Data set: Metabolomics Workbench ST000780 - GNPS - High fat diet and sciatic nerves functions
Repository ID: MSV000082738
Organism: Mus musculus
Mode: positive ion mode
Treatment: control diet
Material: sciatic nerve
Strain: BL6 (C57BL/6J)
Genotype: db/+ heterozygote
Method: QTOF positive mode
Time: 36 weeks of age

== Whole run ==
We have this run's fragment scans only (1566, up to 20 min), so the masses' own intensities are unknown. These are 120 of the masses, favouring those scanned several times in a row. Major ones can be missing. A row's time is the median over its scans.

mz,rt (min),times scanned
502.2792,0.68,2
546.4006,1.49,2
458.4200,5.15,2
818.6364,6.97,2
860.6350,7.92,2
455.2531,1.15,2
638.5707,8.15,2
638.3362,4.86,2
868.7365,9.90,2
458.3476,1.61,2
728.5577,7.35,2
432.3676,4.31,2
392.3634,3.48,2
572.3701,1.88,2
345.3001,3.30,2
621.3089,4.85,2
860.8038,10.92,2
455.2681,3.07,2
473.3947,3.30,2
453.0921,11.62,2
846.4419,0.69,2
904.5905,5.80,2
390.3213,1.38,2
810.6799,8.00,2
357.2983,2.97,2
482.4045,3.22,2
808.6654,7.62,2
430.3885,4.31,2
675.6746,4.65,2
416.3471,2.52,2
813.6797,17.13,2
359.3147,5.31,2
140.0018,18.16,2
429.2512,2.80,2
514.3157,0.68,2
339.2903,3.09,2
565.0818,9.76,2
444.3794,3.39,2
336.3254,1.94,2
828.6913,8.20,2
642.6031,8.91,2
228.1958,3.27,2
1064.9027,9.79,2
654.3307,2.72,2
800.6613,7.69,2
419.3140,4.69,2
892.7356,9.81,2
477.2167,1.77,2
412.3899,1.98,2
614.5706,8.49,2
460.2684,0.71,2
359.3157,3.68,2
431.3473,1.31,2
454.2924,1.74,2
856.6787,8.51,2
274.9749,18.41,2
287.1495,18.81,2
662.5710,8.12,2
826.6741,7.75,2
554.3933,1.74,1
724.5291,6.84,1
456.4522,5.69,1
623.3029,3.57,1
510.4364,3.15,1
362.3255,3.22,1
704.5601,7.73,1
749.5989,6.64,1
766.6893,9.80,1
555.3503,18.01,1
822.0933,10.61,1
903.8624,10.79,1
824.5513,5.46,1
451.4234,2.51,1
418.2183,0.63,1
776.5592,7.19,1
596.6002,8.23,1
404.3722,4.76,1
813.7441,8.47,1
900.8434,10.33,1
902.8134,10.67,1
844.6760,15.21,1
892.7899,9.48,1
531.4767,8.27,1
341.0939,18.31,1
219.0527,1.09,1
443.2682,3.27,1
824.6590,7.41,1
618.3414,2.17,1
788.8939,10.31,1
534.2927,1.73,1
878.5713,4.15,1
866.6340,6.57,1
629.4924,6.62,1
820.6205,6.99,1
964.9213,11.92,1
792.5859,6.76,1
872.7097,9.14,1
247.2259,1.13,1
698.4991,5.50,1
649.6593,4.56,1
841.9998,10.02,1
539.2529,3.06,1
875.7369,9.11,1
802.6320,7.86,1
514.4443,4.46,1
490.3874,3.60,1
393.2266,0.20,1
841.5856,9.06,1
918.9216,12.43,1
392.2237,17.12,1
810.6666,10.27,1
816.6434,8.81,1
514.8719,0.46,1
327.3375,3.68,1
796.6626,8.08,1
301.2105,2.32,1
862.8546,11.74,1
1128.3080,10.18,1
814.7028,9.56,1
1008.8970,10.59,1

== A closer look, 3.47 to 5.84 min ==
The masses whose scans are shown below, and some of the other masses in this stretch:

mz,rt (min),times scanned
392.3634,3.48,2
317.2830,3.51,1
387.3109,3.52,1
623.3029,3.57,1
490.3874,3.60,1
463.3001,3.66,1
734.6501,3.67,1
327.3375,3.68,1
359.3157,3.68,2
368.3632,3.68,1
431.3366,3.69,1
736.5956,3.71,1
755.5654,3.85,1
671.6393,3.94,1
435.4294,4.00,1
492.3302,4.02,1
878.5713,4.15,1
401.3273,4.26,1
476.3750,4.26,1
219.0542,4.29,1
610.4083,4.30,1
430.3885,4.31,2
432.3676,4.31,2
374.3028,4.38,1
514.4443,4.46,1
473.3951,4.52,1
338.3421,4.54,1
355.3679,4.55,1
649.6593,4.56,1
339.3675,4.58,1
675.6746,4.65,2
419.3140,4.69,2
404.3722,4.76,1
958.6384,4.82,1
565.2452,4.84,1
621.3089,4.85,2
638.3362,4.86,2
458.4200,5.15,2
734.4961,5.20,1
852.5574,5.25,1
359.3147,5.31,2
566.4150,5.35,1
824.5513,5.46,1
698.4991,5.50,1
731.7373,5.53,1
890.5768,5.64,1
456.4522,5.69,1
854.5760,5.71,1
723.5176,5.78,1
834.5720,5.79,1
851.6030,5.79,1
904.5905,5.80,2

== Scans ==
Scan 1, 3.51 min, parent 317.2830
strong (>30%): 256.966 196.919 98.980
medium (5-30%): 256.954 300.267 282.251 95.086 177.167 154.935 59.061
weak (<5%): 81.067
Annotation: Fragments with one fitting formula: 95.086 C7H11+, 59.061 C2H7N2+.

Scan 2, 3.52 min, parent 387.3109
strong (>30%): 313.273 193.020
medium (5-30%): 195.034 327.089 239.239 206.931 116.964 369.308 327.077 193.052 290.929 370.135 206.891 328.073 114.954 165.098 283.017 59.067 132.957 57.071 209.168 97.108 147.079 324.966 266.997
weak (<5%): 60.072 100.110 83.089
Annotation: Ion formula probably C22H43O5+. A better scan would help confirm this.

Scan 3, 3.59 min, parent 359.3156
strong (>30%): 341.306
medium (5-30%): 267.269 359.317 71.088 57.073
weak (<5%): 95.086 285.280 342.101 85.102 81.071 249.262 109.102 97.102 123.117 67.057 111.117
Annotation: Tentative: MG 18:0 (C21H42O4, [M+H]+).
Assigned peaks: 81.071 = C6H9+; 85.102 = C6H13+; 95.086 = C7H11+; 97.102 = C7H13+; 109.102 = C8H13+; 111.117 = C8H15+; 123.117 = C9H15+; 267.269 = C18H35O+ (loss of C3H8O3); 285.280 = C18H37O2+ (loss of C3H6O2); 341.306 = C21H41O3+ (loss of H2O); 359.317 = C21H43O4+ precursor

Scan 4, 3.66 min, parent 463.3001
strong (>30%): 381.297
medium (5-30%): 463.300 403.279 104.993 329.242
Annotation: Neutral losses: C2H4O2 to 403.279. Candidate ion formulas, none certain: C22H43N2O8+ 0.21.

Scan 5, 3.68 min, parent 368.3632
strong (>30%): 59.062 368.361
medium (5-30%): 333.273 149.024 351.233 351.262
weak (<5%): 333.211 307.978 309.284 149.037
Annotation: Ion formula C22H46N3O+; adduct and structure open. This ion alone may not settle the call. Much of the strong signal is not assigned to this ion.

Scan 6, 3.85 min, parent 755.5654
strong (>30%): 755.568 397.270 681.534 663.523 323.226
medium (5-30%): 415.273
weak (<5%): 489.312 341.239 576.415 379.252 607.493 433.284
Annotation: Candidate ion formulas, none certain: C42H80N2O7P+ 0.10.

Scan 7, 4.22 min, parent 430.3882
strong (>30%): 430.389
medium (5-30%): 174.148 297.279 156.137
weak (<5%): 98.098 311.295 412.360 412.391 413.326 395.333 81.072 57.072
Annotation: Ion C25H52NO4+, likely [M+H]+ of C25H51NO4; structure open. Likely class: Fatty Acyls.
Candidates for C25H51NO4 [M+H]+, with the chance of each: CCCCCCCCCCCCCCCC(=O)OC(C)CN(CC(C)O)CC(C)O (in silico) (17%); not listed (83%)
Assigned peaks: 98.098 = C6H12N+; 156.137 = C9H18NO+; 174.148 = C9H20NO2+; 297.279 = C19H37O2+ (loss of C6H15NO2); 311.295 = C20H39O2+ (loss of C5H13NO2); 430.389 = C25H52NO4+ precursor

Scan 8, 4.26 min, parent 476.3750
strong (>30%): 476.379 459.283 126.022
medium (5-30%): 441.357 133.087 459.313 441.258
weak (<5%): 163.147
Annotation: Ion formula probably C26H54NO4S+.

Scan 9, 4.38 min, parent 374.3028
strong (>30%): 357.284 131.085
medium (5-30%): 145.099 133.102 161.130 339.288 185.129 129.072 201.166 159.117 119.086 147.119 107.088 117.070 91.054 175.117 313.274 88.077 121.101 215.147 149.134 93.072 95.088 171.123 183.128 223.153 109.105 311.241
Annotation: Ion formula probably C24H40NO2+. A better scan would help confirm this.

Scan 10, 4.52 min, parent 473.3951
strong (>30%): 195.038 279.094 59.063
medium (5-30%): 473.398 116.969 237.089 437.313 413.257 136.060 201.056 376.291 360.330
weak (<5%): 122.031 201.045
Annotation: Ion formula probably C26H53N2O5+. This ion alone may not settle the call. Much of the strong signal is not assigned to this ion.

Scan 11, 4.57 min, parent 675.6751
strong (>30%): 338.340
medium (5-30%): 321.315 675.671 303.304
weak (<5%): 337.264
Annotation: Ion formula C44H87N2O2+; adduct and structure open. Likely class: Fatty Acyls.
Assigned peaks: 303.304 = C22H39+; 321.315 = C22H41O+; 338.340 = C22H44NO+; 675.671 = C44H87N2O2+ precursor

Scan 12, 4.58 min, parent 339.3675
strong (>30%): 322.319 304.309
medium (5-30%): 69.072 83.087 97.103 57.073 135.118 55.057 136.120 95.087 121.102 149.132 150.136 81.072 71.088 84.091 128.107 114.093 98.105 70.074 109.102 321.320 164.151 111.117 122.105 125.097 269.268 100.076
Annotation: Fragments with one fitting formula: 135.118 C10H15+, 125.097 C8H13O+, 121.102 C9H13+, 111.117 C8H15+, 109.102 C8H13+, 100.076 C5H10NO+.

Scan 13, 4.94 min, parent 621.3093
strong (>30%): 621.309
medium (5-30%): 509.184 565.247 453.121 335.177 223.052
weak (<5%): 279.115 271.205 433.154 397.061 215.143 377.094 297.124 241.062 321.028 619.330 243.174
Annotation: Ion C33H51O7P2+, likely [M+H]+ of C33H50O7P2; structure open.
Assigned peaks: 215.143 = C15H19O+; 223.052 = C11H12O3P+; 271.205 = C19H27O+; 279.115 = C15H20O3P+; 397.061 = C17H19O7P2+; 433.154 = C19H31O7P2+ (loss of C14H20); 453.121 = C21H27O7P2+ (loss of C12H24); 509.184 = C25H35O7P2+ (loss of C8H16); 565.247 = C29H43O7P2+ (loss of C4H8); 621.309 = C33H51O7P2+ precursor

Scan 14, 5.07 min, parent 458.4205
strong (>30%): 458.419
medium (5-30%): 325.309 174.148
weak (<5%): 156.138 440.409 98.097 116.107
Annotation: Ion C27H56NO4+, likely [M+H]+ of C27H55NO4; structure open.
Candidates for C27H55NO4 [M+H]+, with the chance of each: CCCCCCCCCCCCCCCCCC(=O)OC(C)CN(CC(C)O)CC(C)O (in silico) (10%); not listed (90%)
Assigned peaks: 98.097 = C6H12N+; 156.138 = C9H18NO+; 174.148 = C9H20NO2+; 325.309 = C21H41O2+ (loss of C6H15NO2); 440.409 = C27H54NO3+ (loss of H2O); 458.419 = C27H56NO4+ precursor

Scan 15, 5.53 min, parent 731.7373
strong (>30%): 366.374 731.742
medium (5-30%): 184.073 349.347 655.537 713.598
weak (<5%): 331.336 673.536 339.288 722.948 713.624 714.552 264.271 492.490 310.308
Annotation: Possibly a dimer of the ion at 366.374. Candidate ion formulas, none certain: C48H95N2O2+ 0.20.

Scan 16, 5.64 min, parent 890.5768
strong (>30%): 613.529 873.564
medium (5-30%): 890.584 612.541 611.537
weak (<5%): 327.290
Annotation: Ion formula probably C46H85NO13P+. A better scan would help confirm this.

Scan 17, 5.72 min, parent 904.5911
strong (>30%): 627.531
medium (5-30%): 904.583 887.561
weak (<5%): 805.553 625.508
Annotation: Lipid: PI 38:4 (C47H83O13P, [M+NH4]+).
Assigned peaks: 887.561 = C47H84O13P+ (loss of NH3); 904.583 = C47H87NO13P+ precursor

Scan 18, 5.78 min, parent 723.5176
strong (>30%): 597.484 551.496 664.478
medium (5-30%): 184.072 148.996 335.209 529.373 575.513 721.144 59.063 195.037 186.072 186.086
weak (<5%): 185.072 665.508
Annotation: Ion formula probably C38H76O10P+.
Assigned peaks: 335.209 = C16H31O7+; 597.484 = C32H70O7P+ (loss of C6H6O3)

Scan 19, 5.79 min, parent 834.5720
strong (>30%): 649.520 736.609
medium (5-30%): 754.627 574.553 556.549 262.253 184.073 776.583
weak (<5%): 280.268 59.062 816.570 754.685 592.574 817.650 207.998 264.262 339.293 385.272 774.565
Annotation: Likely the lipid SHexCer 38:2;O2 (C44H83NO11S, [M+H]+).
Assigned peaks: 262.253 = C18H32N+; 736.609 = C44H82NO7+ (loss of H2O4S)

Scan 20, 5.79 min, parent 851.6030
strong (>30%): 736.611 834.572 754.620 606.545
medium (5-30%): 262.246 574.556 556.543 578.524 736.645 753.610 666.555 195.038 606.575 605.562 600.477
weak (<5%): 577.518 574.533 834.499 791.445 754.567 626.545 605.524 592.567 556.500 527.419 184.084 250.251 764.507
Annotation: Appears at about the same time as scan 19, and the two masses fit one molecule, C44H83NO11S, as [M+H]+ there and [M+NH4]+ here. The ion is then C44H87N2O11S+.
Assigned peaks: 574.556 = C38H72NO2+; 605.562 = C38H73N2O3+; 606.545 = C38H72NO4+; 666.555 = C36H76NO9+ (loss of C8H11NO2S); 736.611 = C41H86NO7S+ (loss of C3HNO4); 753.610 = C41H85O11+ (loss of C3H2N2S); 754.567 = C43H80NO7S+; 754.620 = C44H84NO8+ (loss of H3NO3S); 834.572 = C44H84NO11S+ (loss of NH3)

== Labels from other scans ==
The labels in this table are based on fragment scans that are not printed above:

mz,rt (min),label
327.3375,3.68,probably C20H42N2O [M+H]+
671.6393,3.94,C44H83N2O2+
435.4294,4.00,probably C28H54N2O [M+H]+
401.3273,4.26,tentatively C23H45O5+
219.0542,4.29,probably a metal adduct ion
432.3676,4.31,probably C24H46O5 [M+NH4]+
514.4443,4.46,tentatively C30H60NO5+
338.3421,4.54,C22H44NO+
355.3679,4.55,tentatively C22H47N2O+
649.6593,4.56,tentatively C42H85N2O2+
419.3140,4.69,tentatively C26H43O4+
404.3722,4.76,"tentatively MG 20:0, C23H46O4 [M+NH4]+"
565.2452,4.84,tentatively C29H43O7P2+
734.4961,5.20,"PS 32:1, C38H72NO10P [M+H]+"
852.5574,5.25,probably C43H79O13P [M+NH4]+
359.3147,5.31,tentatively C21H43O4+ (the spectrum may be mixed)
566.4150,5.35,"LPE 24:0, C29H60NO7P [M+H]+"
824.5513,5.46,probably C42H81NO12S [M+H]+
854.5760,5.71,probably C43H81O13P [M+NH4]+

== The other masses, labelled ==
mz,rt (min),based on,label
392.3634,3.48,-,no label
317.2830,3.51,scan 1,no label
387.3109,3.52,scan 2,tentatively C22H43O5+
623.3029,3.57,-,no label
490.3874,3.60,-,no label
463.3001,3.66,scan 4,no label
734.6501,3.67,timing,probably [2M+NH4]+ of the molecule that gives 359.3157 (tentatively MG 18:0 or an isomer)
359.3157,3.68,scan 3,"tentatively MG 18:0 or an isomer, C21H42O4 [M+H]+"
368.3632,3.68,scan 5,probably C22H46N3O+ (the spectrum may be mixed)
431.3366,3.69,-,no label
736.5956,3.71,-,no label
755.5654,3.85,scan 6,no label
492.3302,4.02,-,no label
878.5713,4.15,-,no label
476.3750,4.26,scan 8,tentatively C26H54NO4S+
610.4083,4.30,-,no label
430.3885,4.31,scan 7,probably C25H51NO4 [M+H]+
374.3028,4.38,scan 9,tentatively C24H40NO2+
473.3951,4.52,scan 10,tentatively C26H53N2O5+ (the spectrum may be mixed)
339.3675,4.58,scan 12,no label
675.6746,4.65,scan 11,C44H87N2O2+
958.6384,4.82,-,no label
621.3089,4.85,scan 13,probably C33H50O7P2 [M+H]+
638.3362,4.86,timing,probably [M+NH4]+ of the molecule that gives 621.3089 (C33H50O7P2)
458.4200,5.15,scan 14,probably C27H55NO4 [M+H]+
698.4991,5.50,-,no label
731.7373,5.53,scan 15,no label
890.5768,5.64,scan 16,tentatively C46H85NO13P+
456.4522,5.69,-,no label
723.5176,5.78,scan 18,tentatively C38H76O10P+
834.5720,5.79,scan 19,"likely SHexCer 38:2;O2, C44H83NO11S [M+H]+"
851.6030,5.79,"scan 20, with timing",probably [M+NH4]+ of the molecule that gives 834.5720 (likely SHexCer 38:2;O2)
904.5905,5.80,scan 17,"PI 38:4, C47H83O13P [M+NH4]+"

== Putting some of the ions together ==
- At 3.68 min, 2 masses probably come from one molecule, tentatively MG 18:0 or an isomer (C21H42O4): 359.3157 [M+H]+ and 734.6501 [2M+NH4]+.
- At 4.85 min, 2 masses probably come from one molecule, C33H50O7P2: 621.3089 [M+H]+ and 638.3362 [M+NH4]+.
- At 5.79 min, 2 masses probably come from one molecule, likely SHexCer 38:2;O2 (C44H83NO11S): 834.5720 [M+H]+ and 851.6030 [M+NH4]+.